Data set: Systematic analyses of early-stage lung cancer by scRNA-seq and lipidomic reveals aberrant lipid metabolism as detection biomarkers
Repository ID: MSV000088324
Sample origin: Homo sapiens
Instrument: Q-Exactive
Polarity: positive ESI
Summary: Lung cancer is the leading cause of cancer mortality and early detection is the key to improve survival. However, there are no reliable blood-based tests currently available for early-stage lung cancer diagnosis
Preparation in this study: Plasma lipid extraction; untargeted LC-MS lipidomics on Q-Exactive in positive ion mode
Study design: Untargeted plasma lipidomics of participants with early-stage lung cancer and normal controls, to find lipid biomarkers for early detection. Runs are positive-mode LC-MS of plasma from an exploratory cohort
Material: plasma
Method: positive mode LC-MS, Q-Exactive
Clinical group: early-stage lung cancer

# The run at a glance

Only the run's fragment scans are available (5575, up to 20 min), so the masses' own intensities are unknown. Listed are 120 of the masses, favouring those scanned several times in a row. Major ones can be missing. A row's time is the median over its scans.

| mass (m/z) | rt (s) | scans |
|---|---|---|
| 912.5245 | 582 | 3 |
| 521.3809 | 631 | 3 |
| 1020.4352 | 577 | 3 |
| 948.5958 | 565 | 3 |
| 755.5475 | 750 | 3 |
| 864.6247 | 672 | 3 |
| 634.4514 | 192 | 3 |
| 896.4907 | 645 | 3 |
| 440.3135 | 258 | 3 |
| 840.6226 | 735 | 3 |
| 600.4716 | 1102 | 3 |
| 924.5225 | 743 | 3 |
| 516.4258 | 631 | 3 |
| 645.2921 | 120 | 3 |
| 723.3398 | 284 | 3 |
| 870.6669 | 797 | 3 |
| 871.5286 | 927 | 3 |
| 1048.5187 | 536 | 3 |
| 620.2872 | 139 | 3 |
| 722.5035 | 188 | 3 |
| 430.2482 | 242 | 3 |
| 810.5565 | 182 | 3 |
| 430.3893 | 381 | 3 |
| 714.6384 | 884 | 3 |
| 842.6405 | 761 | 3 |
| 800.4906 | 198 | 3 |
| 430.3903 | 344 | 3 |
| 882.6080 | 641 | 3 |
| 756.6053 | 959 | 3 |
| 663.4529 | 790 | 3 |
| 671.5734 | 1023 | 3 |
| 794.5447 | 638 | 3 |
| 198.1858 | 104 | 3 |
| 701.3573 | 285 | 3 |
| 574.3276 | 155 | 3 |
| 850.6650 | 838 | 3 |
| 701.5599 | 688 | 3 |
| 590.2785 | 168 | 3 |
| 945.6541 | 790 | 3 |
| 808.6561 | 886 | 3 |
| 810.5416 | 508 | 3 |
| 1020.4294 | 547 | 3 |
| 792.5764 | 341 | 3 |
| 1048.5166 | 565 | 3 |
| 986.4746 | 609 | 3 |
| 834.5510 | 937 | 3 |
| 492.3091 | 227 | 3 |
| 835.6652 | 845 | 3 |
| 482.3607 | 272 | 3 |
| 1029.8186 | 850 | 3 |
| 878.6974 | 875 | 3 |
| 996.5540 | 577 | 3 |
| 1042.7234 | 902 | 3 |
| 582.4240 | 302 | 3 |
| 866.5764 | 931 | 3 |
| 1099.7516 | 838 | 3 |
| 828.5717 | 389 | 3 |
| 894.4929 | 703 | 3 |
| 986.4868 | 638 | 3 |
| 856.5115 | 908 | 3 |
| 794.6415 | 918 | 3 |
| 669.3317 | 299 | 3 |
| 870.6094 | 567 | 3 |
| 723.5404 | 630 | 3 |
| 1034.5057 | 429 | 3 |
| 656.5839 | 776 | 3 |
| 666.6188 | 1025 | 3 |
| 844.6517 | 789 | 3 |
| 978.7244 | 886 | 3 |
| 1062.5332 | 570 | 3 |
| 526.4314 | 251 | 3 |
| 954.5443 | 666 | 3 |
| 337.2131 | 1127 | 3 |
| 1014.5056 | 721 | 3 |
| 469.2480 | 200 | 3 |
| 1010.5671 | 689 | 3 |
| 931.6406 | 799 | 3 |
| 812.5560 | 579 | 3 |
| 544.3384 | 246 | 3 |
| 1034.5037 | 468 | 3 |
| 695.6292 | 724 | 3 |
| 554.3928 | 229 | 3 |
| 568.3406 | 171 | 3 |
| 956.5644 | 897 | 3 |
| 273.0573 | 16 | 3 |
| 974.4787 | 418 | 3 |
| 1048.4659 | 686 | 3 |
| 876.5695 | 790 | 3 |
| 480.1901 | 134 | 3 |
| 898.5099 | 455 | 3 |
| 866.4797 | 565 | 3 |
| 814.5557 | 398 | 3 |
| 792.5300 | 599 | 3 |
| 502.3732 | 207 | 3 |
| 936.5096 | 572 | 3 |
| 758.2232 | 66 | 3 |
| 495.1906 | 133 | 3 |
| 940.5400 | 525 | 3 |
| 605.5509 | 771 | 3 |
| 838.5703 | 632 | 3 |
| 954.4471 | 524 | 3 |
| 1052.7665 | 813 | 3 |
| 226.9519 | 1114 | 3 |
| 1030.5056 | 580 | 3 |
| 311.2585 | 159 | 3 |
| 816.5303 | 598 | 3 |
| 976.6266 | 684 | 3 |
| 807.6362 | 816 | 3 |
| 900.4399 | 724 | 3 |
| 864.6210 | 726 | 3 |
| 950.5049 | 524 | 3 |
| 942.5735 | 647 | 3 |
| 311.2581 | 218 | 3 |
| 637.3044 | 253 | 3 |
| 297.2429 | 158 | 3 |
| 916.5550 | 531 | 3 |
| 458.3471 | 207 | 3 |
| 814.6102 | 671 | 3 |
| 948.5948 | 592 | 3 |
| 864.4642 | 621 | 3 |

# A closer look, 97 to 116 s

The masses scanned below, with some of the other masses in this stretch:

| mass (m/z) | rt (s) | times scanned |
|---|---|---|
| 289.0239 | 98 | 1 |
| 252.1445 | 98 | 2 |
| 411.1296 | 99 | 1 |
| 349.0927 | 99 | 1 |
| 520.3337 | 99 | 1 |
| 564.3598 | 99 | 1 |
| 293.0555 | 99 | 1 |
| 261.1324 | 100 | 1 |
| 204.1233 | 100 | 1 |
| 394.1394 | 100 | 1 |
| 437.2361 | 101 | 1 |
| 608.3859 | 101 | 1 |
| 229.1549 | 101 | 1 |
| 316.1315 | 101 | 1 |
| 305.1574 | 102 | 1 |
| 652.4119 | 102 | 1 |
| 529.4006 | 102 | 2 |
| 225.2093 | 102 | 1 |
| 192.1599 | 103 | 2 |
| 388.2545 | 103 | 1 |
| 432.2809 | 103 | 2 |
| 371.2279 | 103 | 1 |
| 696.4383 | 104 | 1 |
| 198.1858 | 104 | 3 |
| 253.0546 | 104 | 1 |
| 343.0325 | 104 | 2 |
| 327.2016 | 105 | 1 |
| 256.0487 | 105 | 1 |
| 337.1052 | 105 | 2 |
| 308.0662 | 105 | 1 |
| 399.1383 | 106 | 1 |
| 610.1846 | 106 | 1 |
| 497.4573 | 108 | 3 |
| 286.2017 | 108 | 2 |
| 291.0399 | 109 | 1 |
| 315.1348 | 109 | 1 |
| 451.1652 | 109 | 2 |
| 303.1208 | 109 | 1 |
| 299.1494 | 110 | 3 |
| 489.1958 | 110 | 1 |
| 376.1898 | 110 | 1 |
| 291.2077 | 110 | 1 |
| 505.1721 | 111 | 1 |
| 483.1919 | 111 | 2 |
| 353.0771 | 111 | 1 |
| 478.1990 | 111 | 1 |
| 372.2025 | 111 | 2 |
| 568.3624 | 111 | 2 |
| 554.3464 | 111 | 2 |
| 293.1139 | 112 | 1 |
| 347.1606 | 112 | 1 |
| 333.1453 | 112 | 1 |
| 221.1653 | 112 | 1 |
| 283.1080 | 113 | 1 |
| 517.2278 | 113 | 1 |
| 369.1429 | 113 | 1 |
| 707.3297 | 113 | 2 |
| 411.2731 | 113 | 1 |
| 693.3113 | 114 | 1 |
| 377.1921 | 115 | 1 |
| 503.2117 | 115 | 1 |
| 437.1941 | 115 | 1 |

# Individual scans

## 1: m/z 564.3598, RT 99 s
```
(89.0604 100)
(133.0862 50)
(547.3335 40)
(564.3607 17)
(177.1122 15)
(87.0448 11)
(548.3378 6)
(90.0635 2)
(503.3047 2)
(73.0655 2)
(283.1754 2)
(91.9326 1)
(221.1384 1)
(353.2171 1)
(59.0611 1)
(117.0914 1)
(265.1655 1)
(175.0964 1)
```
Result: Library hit: dodecaethylene glycol; C24H50O13; [M+NH4]+; OCCOCCOCCOCCOCCOCCOCCOCCOCCOCCOCCOCCO.
Annotated peaks:
  73.0655 = C4H9O+
  87.0448 = C4H7O2+
  89.0604 = C4H9O2+
  117.0914 = C6H13O2+
  133.0862 = C6H13O3+
  175.0964 = C8H15O4+
  177.1122 = C8H17O4+
  221.1384 = C10H21O5+
  265.1655 = C12H25O6+
  503.3047 = C22H47O12+ (C2H7NO lost)
  547.3335 = C24H51O13+ (NH3 lost)
  564.3607 = C24H54NO13+ precursor

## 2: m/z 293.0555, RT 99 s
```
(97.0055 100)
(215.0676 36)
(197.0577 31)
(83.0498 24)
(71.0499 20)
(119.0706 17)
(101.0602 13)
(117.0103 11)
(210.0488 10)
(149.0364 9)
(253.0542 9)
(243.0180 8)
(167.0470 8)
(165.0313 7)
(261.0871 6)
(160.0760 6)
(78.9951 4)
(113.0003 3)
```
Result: Likely formula C7H18O8P2 ([M+H]+, ion C7H19O8P2+). (p = 0.95). Likely class: Organic phosphonic acids and derivatives.
Annotated peaks:
  71.0499 = C4H7O+
  83.0498 = C5H7O+
  97.0055 = CH6O3P+ (C6H13O5P lost)
  101.0602 = C5H9O2+
  119.0706 = C5H11O3+ (C2H8O5P2 lost)
  149.0364 = C5H10O3P+
  165.0313 = C5H10O4P+
  167.0470 = C5H12O4P+ (C2H7O4P lost)
  197.0577 = C6H14O5P+ (CH5O3P lost)
  243.0180 = C6H13O6P2+
Possible structures for C7H18O8P2 [M+H]+ (probability):
  CP(=O)(O)OCC(CO)(CO)COP(C)(=O)O (0.46)
  something else (0.54)

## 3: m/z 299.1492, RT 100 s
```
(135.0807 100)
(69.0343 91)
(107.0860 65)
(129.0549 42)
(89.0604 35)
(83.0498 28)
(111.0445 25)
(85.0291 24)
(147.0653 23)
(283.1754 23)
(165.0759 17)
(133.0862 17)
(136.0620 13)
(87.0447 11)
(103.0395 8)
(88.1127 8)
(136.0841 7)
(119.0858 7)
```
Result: Likely formula C15H22O6 ([M+H]+, ion C15H23O6+). (p = 0.96).
Annotated peaks:
  69.0343 = C4H5O+
  83.0498 = C5H7O+
  85.0291 = C4H5O2+
  87.0447 = C4H7O2+
  89.0604 = C4H9O2+
  103.0395 = C4H7O3+ (C11H16O3 lost)
  107.0860 = C8H11+ (C7H12O6 lost)
  111.0445 = C6H7O2+ (C9H16O4 lost)
  119.0858 = C9H11+ (C6H12O6 lost)
  129.0549 = C6H9O3+ (C9H14O3 lost)
  133.0862 = C6H13O3+ (C9H10O3 lost)
  135.0807 = C9H11O+ (C6H12O5 lost)
  147.0653 = C6H11O4+ (C9H12O2 lost)
  165.0759 = C6H13O5+ (C9H10O lost)
Possible structures for C15H22O6 [M+H]+ (probability):
  Cc1ccc(C2OCC(O)C(C(O)C(O)CO)O2)cc1C (0.14)
  Cc1ccc(C2OC(CO)C(O)C(C(O)CO)O2)cc1C (0.11)
  Cc1ccc(C2OCC(O)C(C(O)C(O)CO)O2)c(C)c1 (0.05)
  something else (0.70)

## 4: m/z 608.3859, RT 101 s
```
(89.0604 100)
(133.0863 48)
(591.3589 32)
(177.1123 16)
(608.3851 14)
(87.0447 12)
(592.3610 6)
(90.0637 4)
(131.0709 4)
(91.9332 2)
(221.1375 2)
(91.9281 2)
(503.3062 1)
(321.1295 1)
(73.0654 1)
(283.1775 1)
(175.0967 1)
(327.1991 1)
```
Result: Tentative: HO-PEG13-OH (C26H54O14, [M+NH4]+), OCCOCCOCCOCCOCCOCCOCCOCCOCCOCCOCCOCCOCCO, or a close isomer.
Annotated peaks:
  73.0654 = C4H9O+
  87.0447 = C4H7O2+
  89.0604 = C4H9O2+
  133.0863 = C6H13O3+
  177.1123 = C8H17O4+
  221.1375 = C10H21O5+
  608.3851 = C26H58NO14+ precursor

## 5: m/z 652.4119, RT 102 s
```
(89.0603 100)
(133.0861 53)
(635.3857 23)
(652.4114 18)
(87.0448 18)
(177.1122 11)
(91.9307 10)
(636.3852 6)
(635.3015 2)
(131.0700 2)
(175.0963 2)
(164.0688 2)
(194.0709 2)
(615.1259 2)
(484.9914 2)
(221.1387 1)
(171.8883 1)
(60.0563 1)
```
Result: C28H58O15, [M+NH4]+: HO-PEG14-OH or an isomer (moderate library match). OCCOCCOCCOCCOCCOCCOCCOCCOCCOCCOCCOCCOCCOCCO.
Annotated peaks:
  87.0448 = C4H7O2+
  89.0603 = C4H9O2+
  131.0700 = C6H11O3+
  133.0861 = C6H13O3+
  175.0963 = C8H15O4+
  177.1122 = C8H17O4+
  221.1387 = C10H21O5+
  635.3857 = C28H59O15+ (NH3 lost)
  652.4114 = C28H62NO15+ precursor

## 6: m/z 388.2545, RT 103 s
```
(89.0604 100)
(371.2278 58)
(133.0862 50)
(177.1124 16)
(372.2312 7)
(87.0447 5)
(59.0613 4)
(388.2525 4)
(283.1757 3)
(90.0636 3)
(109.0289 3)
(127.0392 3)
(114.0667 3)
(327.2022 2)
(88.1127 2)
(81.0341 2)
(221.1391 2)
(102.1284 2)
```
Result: [M+NH4]+ of C16H34O9: Octaethylene glycol, OCCOCCOCCOCCOCCOCCOCCOCCO. (p = 0.91). Likely class: Organooxygen compounds.
Annotated peaks:
  87.0447 = C4H7O2+
  89.0604 = C4H9O2+
  133.0862 = C6H13O3+
  177.1124 = C8H17O4+
  371.2278 = C16H35O9+ (NH3 lost)
  388.2525 = C16H38NO9+ precursor
Possible structures for C16H34O9 [M+NH4]+ (probability):
  Octaethylene glycol, OCCOCCOCCOCCOCCOCCOCCOCCO (0.91)
  something else (0.09)

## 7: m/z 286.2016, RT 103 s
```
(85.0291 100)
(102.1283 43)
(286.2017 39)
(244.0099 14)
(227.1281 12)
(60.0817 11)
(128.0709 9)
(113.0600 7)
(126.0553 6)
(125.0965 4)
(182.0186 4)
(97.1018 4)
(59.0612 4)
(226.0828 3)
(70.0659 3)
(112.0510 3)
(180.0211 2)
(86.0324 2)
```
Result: Fragments are those of a acylcarnitine. Mass fits CAR 8:1, C15H27NO4, as [M+H]+.
Annotated peaks:
  60.0817 = C3H10N+
  85.0291 = C4H5O2+
  102.1283 = C6H16N+ (C9H12O4 lost)
  113.0600 = C6H9O2+ (C9H19NO2 lost)
  125.0965 = C8H13O+ (C7H15NO3 lost)
  126.0553 = C6H8NO2+ (C9H20O2 lost)
  128.0709 = C6H10NO2+ (C9H18O2 lost)
  227.1281 = C12H19O4+ (C3H9N lost)
  286.2017 = C15H28NO4+ precursor

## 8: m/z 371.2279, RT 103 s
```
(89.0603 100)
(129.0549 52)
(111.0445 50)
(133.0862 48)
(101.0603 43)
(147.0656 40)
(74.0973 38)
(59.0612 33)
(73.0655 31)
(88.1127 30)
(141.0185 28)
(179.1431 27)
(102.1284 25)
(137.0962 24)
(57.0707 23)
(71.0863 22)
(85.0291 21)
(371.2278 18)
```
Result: Elutes with scan 6, and together they fit one molecule, C16H34O9, as [M+NH4]+ there and [M+H]+ here. Likely Octaethylene glycol, OCCOCCOCCOCCOCCOCCOCCOCCO (C16H34O9, [M+H]+). This scan alone may not settle the call. (p = 0.73).
Annotated peaks:
  57.0707 = C4H9+
  71.0863 = C5H11+
  73.0655 = C4H9O+
  85.0291 = C4H5O2+
  89.0603 = C4H9O2+
  101.0603 = C5H9O2+
  111.0445 = C6H7O2+
  129.0549 = C6H9O3+
  133.0862 = C6H13O3+
  137.0962 = C9H13O+
  141.0185 = C6H5O4+
  147.0656 = C6H11O4+
  179.1431 = C12H19O+
  371.2278 = C16H35O9+ precursor
Possible structures for C16H34O9 [M+H]+ (probability):
  Octaethylene glycol, OCCOCCOCCOCCOCCOCCOCCOCCO (0.73)
  something else (0.27)

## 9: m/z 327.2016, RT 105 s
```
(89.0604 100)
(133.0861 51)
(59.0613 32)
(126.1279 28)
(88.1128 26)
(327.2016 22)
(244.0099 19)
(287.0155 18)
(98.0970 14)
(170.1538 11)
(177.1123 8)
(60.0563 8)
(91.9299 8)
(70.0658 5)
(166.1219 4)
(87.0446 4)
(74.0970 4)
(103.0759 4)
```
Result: [M+H]+ of C14H30O8: heptaethylene glycol, OCCOCCOCCOCCOCCOCCOCCO. (p = 1.00).
Annotated peaks:
  87.0446 = C4H7O2+
  89.0604 = C4H9O2+
  133.0861 = C6H13O3+ (C8H18O5 lost)
  177.1123 = C8H17O4+ (C6H14O4 lost)
  327.2016 = C14H31O8+ precursor
Possible structures for C14H30O8 [M+H]+ (probability):
  heptaethylene glycol, OCCOCCOCCOCCOCCOCCOCCO (1.00)
  something else (0.00)

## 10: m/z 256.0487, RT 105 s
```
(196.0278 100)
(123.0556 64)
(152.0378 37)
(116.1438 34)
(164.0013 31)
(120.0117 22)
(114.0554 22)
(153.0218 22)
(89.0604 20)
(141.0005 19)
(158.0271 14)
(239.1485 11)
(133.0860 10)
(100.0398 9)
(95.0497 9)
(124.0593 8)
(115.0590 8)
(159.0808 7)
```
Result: Mass differences fit C2H4O2 to 196.0278. By mass alone: 114.0554 C5H8NO2+, 100.0398 C4H6NO2+, 89.0604 C4H9O2+. Often a marker: 89.0604 (polyethylene glycol unit); isomers are possible.

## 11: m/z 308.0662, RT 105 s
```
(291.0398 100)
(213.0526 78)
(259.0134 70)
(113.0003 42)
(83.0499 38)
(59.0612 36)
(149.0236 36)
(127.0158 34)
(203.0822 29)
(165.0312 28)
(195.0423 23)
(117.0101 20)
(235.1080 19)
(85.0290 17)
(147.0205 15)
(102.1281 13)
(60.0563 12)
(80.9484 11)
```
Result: Mass differences fit NH3 to 291.0398. By mass alone: 102.1281 C6H16N+, 85.0290 C4H5O2+, 59.0612 C2H7N2+. Tentative formulas, best first: C9H15N3O7P+ 0.18.

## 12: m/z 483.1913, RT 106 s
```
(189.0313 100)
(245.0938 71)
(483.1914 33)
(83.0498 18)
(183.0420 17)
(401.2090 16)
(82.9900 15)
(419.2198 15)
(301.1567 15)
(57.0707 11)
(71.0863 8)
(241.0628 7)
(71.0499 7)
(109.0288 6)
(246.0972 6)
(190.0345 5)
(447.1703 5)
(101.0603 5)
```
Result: Reads as metal adduct ion. (p = 0.58)

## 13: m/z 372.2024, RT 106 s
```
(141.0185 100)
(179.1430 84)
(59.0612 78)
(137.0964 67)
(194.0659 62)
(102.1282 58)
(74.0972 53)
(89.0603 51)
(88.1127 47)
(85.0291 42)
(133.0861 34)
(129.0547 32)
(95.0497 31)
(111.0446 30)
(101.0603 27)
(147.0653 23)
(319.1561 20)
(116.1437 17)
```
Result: Best ion formula, uncertain: C18H30NO7+. (p = 0.68).
Annotated peaks:
  85.0291 = C4H5O2+
  89.0603 = C4H9O2+
  95.0497 = C6H7O+
  101.0603 = C5H9O2+
  111.0446 = C6H7O2+
  129.0547 = C6H9O3+
  133.0861 = C6H13O3+
  137.0964 = C9H13O+
  141.0185 = C6H5O4+
  147.0653 = C6H11O4+
  179.1430 = C12H19O+ (C6H11NO6 lost)
  194.0659 = C6H12NO6+ (C12H18O lost)
  319.1561 = C18H23O5+ (2 H2O + NH3 lost)

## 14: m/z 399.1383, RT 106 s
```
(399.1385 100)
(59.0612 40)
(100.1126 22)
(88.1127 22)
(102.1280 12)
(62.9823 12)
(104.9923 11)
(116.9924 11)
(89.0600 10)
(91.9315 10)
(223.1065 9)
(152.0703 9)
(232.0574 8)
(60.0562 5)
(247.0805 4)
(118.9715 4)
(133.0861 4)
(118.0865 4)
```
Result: Mass differences fit C6H8O6 to 223.1065. By mass alone: 118.0865 C5H12NO2+, 102.1280 C6H16N+, 100.1126 C6H14N+, 89.0600 C4H9O2+, 88.1127 C5H14N+, 59.0612 C2H7N2+. Often a marker: 89.0600 (polyethylene glycol unit); isomers are possible. Tentative formulas, best first: C17H23N2O9+ 0.10.

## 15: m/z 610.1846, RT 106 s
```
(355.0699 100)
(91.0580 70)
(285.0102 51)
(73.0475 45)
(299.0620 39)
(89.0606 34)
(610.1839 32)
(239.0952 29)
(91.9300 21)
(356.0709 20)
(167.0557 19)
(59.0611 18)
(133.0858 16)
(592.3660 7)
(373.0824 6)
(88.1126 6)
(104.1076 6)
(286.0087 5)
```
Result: Reads as siloxane background ion. (p = 0.95)

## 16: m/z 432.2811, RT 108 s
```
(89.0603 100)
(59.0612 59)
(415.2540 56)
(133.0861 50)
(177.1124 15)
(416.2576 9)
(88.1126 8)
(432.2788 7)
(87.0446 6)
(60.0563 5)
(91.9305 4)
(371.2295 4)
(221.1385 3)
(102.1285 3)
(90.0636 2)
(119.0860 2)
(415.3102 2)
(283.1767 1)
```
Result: Likely Nonaethylene glycol, OCCOCCOCCOCCOCCOCCOCCOCCOCCO (C18H38O10, [M+NH4]+). (p = 0.75). Likely class: Organooxygen compounds. This scan alone may not settle the call.
Annotated peaks:
  87.0446 = C4H7O2+
  89.0603 = C4H9O2+
  133.0861 = C6H13O3+
  177.1124 = C8H17O4+
  415.2540 = C18H39O10+ (NH3 lost)
  432.2788 = C18H42NO10+ precursor
Possible structures for C18H38O10 [M+NH4]+ (probability):
  Nonaethylene glycol, OCCOCCOCCOCCOCCOCCOCCOCCOCCO (0.75)
  something else (0.25)

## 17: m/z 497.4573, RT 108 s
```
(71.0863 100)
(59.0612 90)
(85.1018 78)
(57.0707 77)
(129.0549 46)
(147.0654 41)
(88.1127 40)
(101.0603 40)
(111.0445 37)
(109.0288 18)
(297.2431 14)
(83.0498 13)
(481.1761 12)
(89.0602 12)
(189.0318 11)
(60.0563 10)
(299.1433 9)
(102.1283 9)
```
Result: The ion is C31H61O4+. (p = 0.93). Likely class: Fatty Acyls. This scan alone may not settle the call.
Annotated peaks:
  57.0707 = C4H9+
  71.0863 = C5H11+
  83.0498 = C5H7O+
  85.1018 = C6H13+
  101.0603 = C5H9O2+
  109.0288 = C6H5O2+
  111.0445 = C6H7O2+
  129.0549 = C6H9O3+
  147.0654 = C6H11O4+
  297.2431 = C18H33O3+

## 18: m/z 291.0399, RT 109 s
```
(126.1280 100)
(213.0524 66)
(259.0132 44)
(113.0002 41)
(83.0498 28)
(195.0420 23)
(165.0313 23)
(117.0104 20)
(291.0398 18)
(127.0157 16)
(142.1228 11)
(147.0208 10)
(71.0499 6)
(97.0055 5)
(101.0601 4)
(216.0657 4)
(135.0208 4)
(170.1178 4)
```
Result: Mass differences fit CH4O to 259.0132. By mass alone: 71.0499 C4H7O+.

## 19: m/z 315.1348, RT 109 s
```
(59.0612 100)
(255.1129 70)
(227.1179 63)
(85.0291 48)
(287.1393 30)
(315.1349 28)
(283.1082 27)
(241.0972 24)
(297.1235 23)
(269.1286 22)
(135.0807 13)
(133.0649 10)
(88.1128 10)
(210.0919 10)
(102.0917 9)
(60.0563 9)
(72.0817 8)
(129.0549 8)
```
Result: Likely formula C17H18N2O4 ([M+H]+, ion C17H19N2O4+). (p = 0.79).
Annotated peaks:
  59.0612 = C2H7N2+
  72.0817 = C4H10N+
  85.0291 = C4H5O2+
  102.0917 = C5H12NO+
  129.0549 = C6H9O3+ (C11H10N2O lost)
  133.0649 = C9H9O+ (C8H10N2O3 lost)
  135.0807 = C9H11O+ (C8H8N2O3 lost)
  210.0919 = C14H12NO+ (C3H7NO3 lost)
  227.1179 = C14H15N2O+ (C3H4O3 lost)
  241.0972 = C14H13N2O2+ (C3H6O2 lost)
  255.1129 = C15H15N2O2+ (C2H4O2 lost)
  269.1286 = C16H17N2O2+ (CH2O2 lost)
  283.1082 = C16H15N2O3+ (CH4O lost)
  287.1393 = C16H19N2O3+ (CO lost)
  297.1235 = C17H17N2O3+ (H2O lost)
  315.1349 = C17H19N2O4+ precursor

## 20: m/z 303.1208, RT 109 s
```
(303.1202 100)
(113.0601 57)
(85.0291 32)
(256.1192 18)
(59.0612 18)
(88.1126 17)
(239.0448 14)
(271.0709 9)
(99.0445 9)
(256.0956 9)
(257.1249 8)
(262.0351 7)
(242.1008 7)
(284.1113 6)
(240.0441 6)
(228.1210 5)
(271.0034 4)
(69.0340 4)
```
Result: Best ion formula, uncertain: C15H20NaO5+. This ion alone may not settle the call.

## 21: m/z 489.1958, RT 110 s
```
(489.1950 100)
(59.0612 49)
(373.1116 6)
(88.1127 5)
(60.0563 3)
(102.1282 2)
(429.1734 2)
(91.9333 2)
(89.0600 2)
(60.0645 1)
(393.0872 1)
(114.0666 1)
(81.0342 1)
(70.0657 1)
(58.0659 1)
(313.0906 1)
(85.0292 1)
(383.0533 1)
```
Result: The ion is C20H34NaO12+. This ion alone may not settle the call.

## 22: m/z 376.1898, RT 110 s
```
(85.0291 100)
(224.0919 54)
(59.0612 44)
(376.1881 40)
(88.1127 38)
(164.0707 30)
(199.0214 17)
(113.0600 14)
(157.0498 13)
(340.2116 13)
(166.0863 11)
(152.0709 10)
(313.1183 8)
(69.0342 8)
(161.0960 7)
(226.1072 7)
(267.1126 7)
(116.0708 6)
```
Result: By mass alone: 116.0708 C5H10NO2+, 88.1127 C5H14N+, 85.0291 C4H5O2+, 59.0612 C2H7N2+. Tentative formulas, best first: C16H30N3O5S+ 0.12.

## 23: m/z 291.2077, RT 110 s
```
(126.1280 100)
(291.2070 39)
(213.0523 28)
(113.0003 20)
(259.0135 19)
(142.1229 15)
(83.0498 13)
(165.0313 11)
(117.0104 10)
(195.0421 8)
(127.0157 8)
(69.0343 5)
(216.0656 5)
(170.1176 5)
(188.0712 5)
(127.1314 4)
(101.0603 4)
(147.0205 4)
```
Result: Likely formula C17H26N2O2 ([M+H]+, ion C17H27N2O2+). (p = 0.81).
Annotated peaks:
  69.0343 = C4H5O+
  83.0498 = C5H7O+
  101.0603 = C5H9O2+ (C12H18N2 lost)
  126.1280 = C8H16N+ (C9H11NO2 lost)
  142.1229 = C8H16NO+ (C9H11NO lost)
  170.1176 = C9H16NO2+ (C8H11N lost)
  291.2070 = C17H27N2O2+ precursor

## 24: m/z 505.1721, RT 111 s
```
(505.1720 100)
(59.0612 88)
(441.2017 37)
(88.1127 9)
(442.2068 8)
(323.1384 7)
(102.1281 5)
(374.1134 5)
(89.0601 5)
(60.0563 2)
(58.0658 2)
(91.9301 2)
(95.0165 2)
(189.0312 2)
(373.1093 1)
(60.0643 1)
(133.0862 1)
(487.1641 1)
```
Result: By mass alone: 102.1281 C6H16N+, 89.0601 C4H9O2+, 88.1127 C5H14N+, 59.0612 C2H7N2+.

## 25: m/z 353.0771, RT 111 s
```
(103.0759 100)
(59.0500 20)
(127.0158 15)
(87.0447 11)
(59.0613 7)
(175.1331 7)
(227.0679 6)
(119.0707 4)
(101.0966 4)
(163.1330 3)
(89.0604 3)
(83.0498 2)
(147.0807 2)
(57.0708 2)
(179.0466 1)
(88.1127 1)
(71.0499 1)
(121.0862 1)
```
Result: Best ion formula, uncertain: C9H23O10P2+. This scan alone may not settle the call. (p = 0.56).
Annotated peaks:
  59.0500 = C3H7O+
  87.0447 = C4H7O2+
  103.0759 = C5H11O2+
  127.0158 = C2H8O4P+
  175.1331 = C9H19O3+ (H4O7P2 lost)
  227.0679 = C7H16O6P+ (C2H7O4P lost)
Possible structures for C9H22O10P2 [M+H]+ (probability):
  COP(=O)(OC)OCC(CO)(CO)COP(=O)(OC)OC (in silico) (0.11)
  something else (0.89)

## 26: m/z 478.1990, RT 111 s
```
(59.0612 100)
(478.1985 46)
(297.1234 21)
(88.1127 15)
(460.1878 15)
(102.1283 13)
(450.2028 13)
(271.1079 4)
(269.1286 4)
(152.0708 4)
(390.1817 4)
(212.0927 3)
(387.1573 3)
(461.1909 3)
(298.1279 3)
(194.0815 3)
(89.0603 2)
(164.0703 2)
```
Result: Best ion formula, uncertain: C26H28N3O6+. This scan alone may not settle the call. (p = 0.58).
Annotated peaks:
  59.0612 = C2H7N2+
  88.1127 = C5H14N+
  102.1283 = C6H16N+
  152.0708 = C8H10NO2+
  269.1286 = C16H17N2O2+
  271.1079 = C15H15N2O3+
  297.1234 = C17H17N2O3+ (C9H11NO3 lost)
  390.1817 = C23H24N3O3+ (C3H4O3 lost)
  450.2028 = C25H28N3O5+ (CO lost)
  460.1878 = C26H26N3O5+ (H2O lost)
  478.1985 = C26H28N3O6+ precursor

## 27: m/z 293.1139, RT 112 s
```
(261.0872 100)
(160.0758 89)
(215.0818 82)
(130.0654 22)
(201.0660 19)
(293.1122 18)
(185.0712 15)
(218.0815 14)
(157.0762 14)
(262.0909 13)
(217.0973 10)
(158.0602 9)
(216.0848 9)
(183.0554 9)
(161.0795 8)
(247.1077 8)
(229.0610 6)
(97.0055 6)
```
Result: Likely calcium adduct ion: CaC11H22N2O3Na+. (p = 0.67)

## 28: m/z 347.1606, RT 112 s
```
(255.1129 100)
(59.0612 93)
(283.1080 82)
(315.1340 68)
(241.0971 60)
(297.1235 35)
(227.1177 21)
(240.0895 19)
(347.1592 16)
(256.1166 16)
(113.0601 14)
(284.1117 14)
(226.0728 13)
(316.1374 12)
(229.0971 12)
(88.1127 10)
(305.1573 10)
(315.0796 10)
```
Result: Likely formula C18H22N2O5 ([M+H]+, ion C18H23N2O5+). This scan alone may not settle the call. (p = 0.88).
Annotated peaks:
  59.0612 = C2H7N2+
  88.1127 = C5H14N+
  113.0601 = C6H9O2+
  226.0728 = C10H12NO5+ (C8H11N lost)
  227.1177 = C14H15N2O+ (C4H8O4 lost)
  229.0971 = C13H13N2O2+ (C5H10O3 lost)
  240.0895 = C14H12N2O2+•
  241.0971 = C14H13N2O2+ (C4H10O3 lost)
  255.1129 = C15H15N2O2+ (C3H8O3 lost)
  283.1080 = C16H15N2O3+
  297.1235 = C17H17N2O3+
  315.1340 = C17H19N2O4+ (CH4O lost)
  347.1592 = C18H23N2O5+ precursor

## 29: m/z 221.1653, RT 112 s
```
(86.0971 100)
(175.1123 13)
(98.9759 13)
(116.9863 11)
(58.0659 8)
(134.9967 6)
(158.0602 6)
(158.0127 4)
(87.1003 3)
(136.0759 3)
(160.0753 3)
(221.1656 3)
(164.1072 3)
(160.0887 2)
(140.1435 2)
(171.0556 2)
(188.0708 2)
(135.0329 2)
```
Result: Likely prilocaine, CCCNC(C)C(=O)Nc1ccccc1C (C13H20N2O, [M+H]+). (p = 0.83). Likely class: Carboxylic acids and derivatives.
Annotated peaks:
  58.0659 = C3H8N+ (C10H13NO lost)
  86.0971 = C5H12N+ (C8H9NO lost)
  175.1123 = C12H15O+ (CH6N2 lost)
  221.1656 = C13H21N2O+ precursor
Possible structures for C13H20N2O [M+H]+ (probability):
  prilocaine, CCCNC(C)C(=O)Nc1ccccc1C (0.83)
  2-(diethylamino)-N-(2-methylphenyl)acetamide, CCN(CC)CC(=O)Nc1ccccc1C (0.05)
  something else (0.12)

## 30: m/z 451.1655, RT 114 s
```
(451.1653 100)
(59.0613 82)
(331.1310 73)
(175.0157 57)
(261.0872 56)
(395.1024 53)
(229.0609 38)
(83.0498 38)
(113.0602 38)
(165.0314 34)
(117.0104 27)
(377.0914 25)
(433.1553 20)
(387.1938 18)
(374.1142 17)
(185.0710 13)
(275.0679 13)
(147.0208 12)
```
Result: Mass differences fit H2O to 433.1553, C4H8 to 395.1024. By mass alone: 59.0613 C2H7N2+. Tentative formulas, best first: C21H28N2O7P+ 0.10.

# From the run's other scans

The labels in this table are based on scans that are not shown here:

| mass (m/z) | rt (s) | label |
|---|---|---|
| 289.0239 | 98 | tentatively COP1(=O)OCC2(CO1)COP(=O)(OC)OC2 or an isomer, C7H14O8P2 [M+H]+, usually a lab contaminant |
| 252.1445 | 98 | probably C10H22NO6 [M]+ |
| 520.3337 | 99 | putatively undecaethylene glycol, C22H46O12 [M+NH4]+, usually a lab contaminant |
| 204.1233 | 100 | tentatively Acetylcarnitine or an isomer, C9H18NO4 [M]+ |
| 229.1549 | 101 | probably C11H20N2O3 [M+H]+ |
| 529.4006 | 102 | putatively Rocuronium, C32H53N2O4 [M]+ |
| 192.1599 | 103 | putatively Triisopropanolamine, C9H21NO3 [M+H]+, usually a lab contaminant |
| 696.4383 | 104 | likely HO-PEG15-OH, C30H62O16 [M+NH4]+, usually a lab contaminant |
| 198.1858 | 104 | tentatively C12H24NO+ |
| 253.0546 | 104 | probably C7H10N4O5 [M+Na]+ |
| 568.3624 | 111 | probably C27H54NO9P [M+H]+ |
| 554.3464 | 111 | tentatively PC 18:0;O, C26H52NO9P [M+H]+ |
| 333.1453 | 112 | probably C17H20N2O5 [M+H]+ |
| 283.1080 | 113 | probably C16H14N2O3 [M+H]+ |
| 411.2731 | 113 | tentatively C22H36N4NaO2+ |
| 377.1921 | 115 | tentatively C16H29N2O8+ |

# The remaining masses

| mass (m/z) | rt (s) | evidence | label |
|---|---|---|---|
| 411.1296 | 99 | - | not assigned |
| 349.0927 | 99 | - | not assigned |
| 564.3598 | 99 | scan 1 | putatively dodecaethylene glycol, C24H50O13 [M+NH4]+, usually a lab contaminant |
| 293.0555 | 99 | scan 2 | probably C7H18O8P2 [M+H]+ |
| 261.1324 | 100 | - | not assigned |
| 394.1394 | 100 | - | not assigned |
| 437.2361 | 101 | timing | probably [M+Na]+ of the molecule that gives 432.2809 (likely Nonaethylene glycol), usually a lab contaminant |
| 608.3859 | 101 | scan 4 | tentatively HO-PEG13-OH or an isomer, C26H54O14 [M+NH4]+, usually a lab contaminant |
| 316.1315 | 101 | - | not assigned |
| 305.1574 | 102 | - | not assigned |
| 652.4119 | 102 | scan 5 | tentatively HO-PEG14-OH or an isomer, C28H58O15 [M+NH4]+, usually a lab contaminant |
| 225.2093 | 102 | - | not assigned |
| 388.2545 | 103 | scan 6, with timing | probably [M+NH4]+ of the molecule that gives 371.2279 (likely Octaethylene glycol), usually a lab contaminant |
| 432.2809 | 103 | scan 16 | likely Nonaethylene glycol, C18H38O10 [M+NH4]+, usually a lab contaminant |
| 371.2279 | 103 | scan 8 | likely Octaethylene glycol, C16H34O9 [M+H]+, usually a lab contaminant |
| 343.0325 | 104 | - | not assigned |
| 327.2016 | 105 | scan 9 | heptaethylene glycol, C14H30O8 [M+H]+, usually a lab contaminant |
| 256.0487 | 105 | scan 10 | not assigned |
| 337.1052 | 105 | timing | probably [M+K]+ of the molecule that gives 299.1494 (C15H22O6) |
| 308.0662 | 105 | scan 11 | not assigned |
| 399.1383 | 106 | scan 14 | not assigned |
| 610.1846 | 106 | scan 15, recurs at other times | probably a siloxane background ion (perhaps background, or a peak's tail) |
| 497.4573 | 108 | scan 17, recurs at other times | probably C31H61O4+ (perhaps background, or a peak's tail) |
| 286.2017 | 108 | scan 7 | CAR 8:1, C15H27NO4 [M+H]+ |
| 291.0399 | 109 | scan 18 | not assigned |
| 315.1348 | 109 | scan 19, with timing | probably [M+H-H2O]+ of the molecule that gives 333.1453 (C17H20N2O5) |
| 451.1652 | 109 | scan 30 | not assigned |
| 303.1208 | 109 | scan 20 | tentatively C15H20NaO5+ |
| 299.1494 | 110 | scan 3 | probably C15H22O6 [M+H]+ |
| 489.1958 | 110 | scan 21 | probably C20H34NaO12+ |
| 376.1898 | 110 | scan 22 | not assigned |
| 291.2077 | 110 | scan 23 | probably C17H26N2O2 [M+H]+ |
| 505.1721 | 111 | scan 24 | not assigned |
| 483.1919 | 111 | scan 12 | probably a metal adduct ion |
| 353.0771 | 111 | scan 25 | tentatively C9H23O10P2+ |
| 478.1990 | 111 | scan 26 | tentatively C26H28N3O6+ |
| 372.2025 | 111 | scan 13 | tentatively C18H30NO7+ |
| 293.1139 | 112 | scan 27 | probably a calcium adduct ion |
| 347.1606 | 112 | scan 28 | probably C18H22N2O5 [M+H]+ |
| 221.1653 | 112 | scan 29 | likely prilocaine, C13H20N2O [M+H]+ |
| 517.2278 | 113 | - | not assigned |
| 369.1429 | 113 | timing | probably [M+Na]+ of the molecule that gives 347.1606 (C18H22N2O5) |
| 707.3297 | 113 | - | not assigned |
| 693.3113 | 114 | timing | probably [2M+H]+ of the molecule that gives 347.1606 (C18H22N2O5) |
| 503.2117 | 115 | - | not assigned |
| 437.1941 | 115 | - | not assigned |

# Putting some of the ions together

- At 103 s, 2 masses probably come from one molecule, likely Nonaethylene glycol (C18H38O10), usually a lab contaminant: 432.2809 [M+NH4]+ and 437.2361 [M+Na]+.
- At 103 s, 2 masses probably come from one molecule, likely Octaethylene glycol (C16H34O9), usually a lab contaminant: 371.2279 [M+H]+ and 388.2545 [M+NH4]+.
- At 110 s, 2 masses probably come from one molecule, C15H22O6: 299.1494 [M+H]+ and 337.1052 [M+K]+.
- At 112 s, 3 masses probably come from one molecule, C18H22N2O5: 347.1606 [M+H]+, 369.1429 [M+Na]+ and 693.3113 [2M+H]+.
- At 112 s, 2 masses probably come from one molecule, C17H20N2O5: 333.1453 [M+H]+ and 315.1348 [M+H-H2O]+.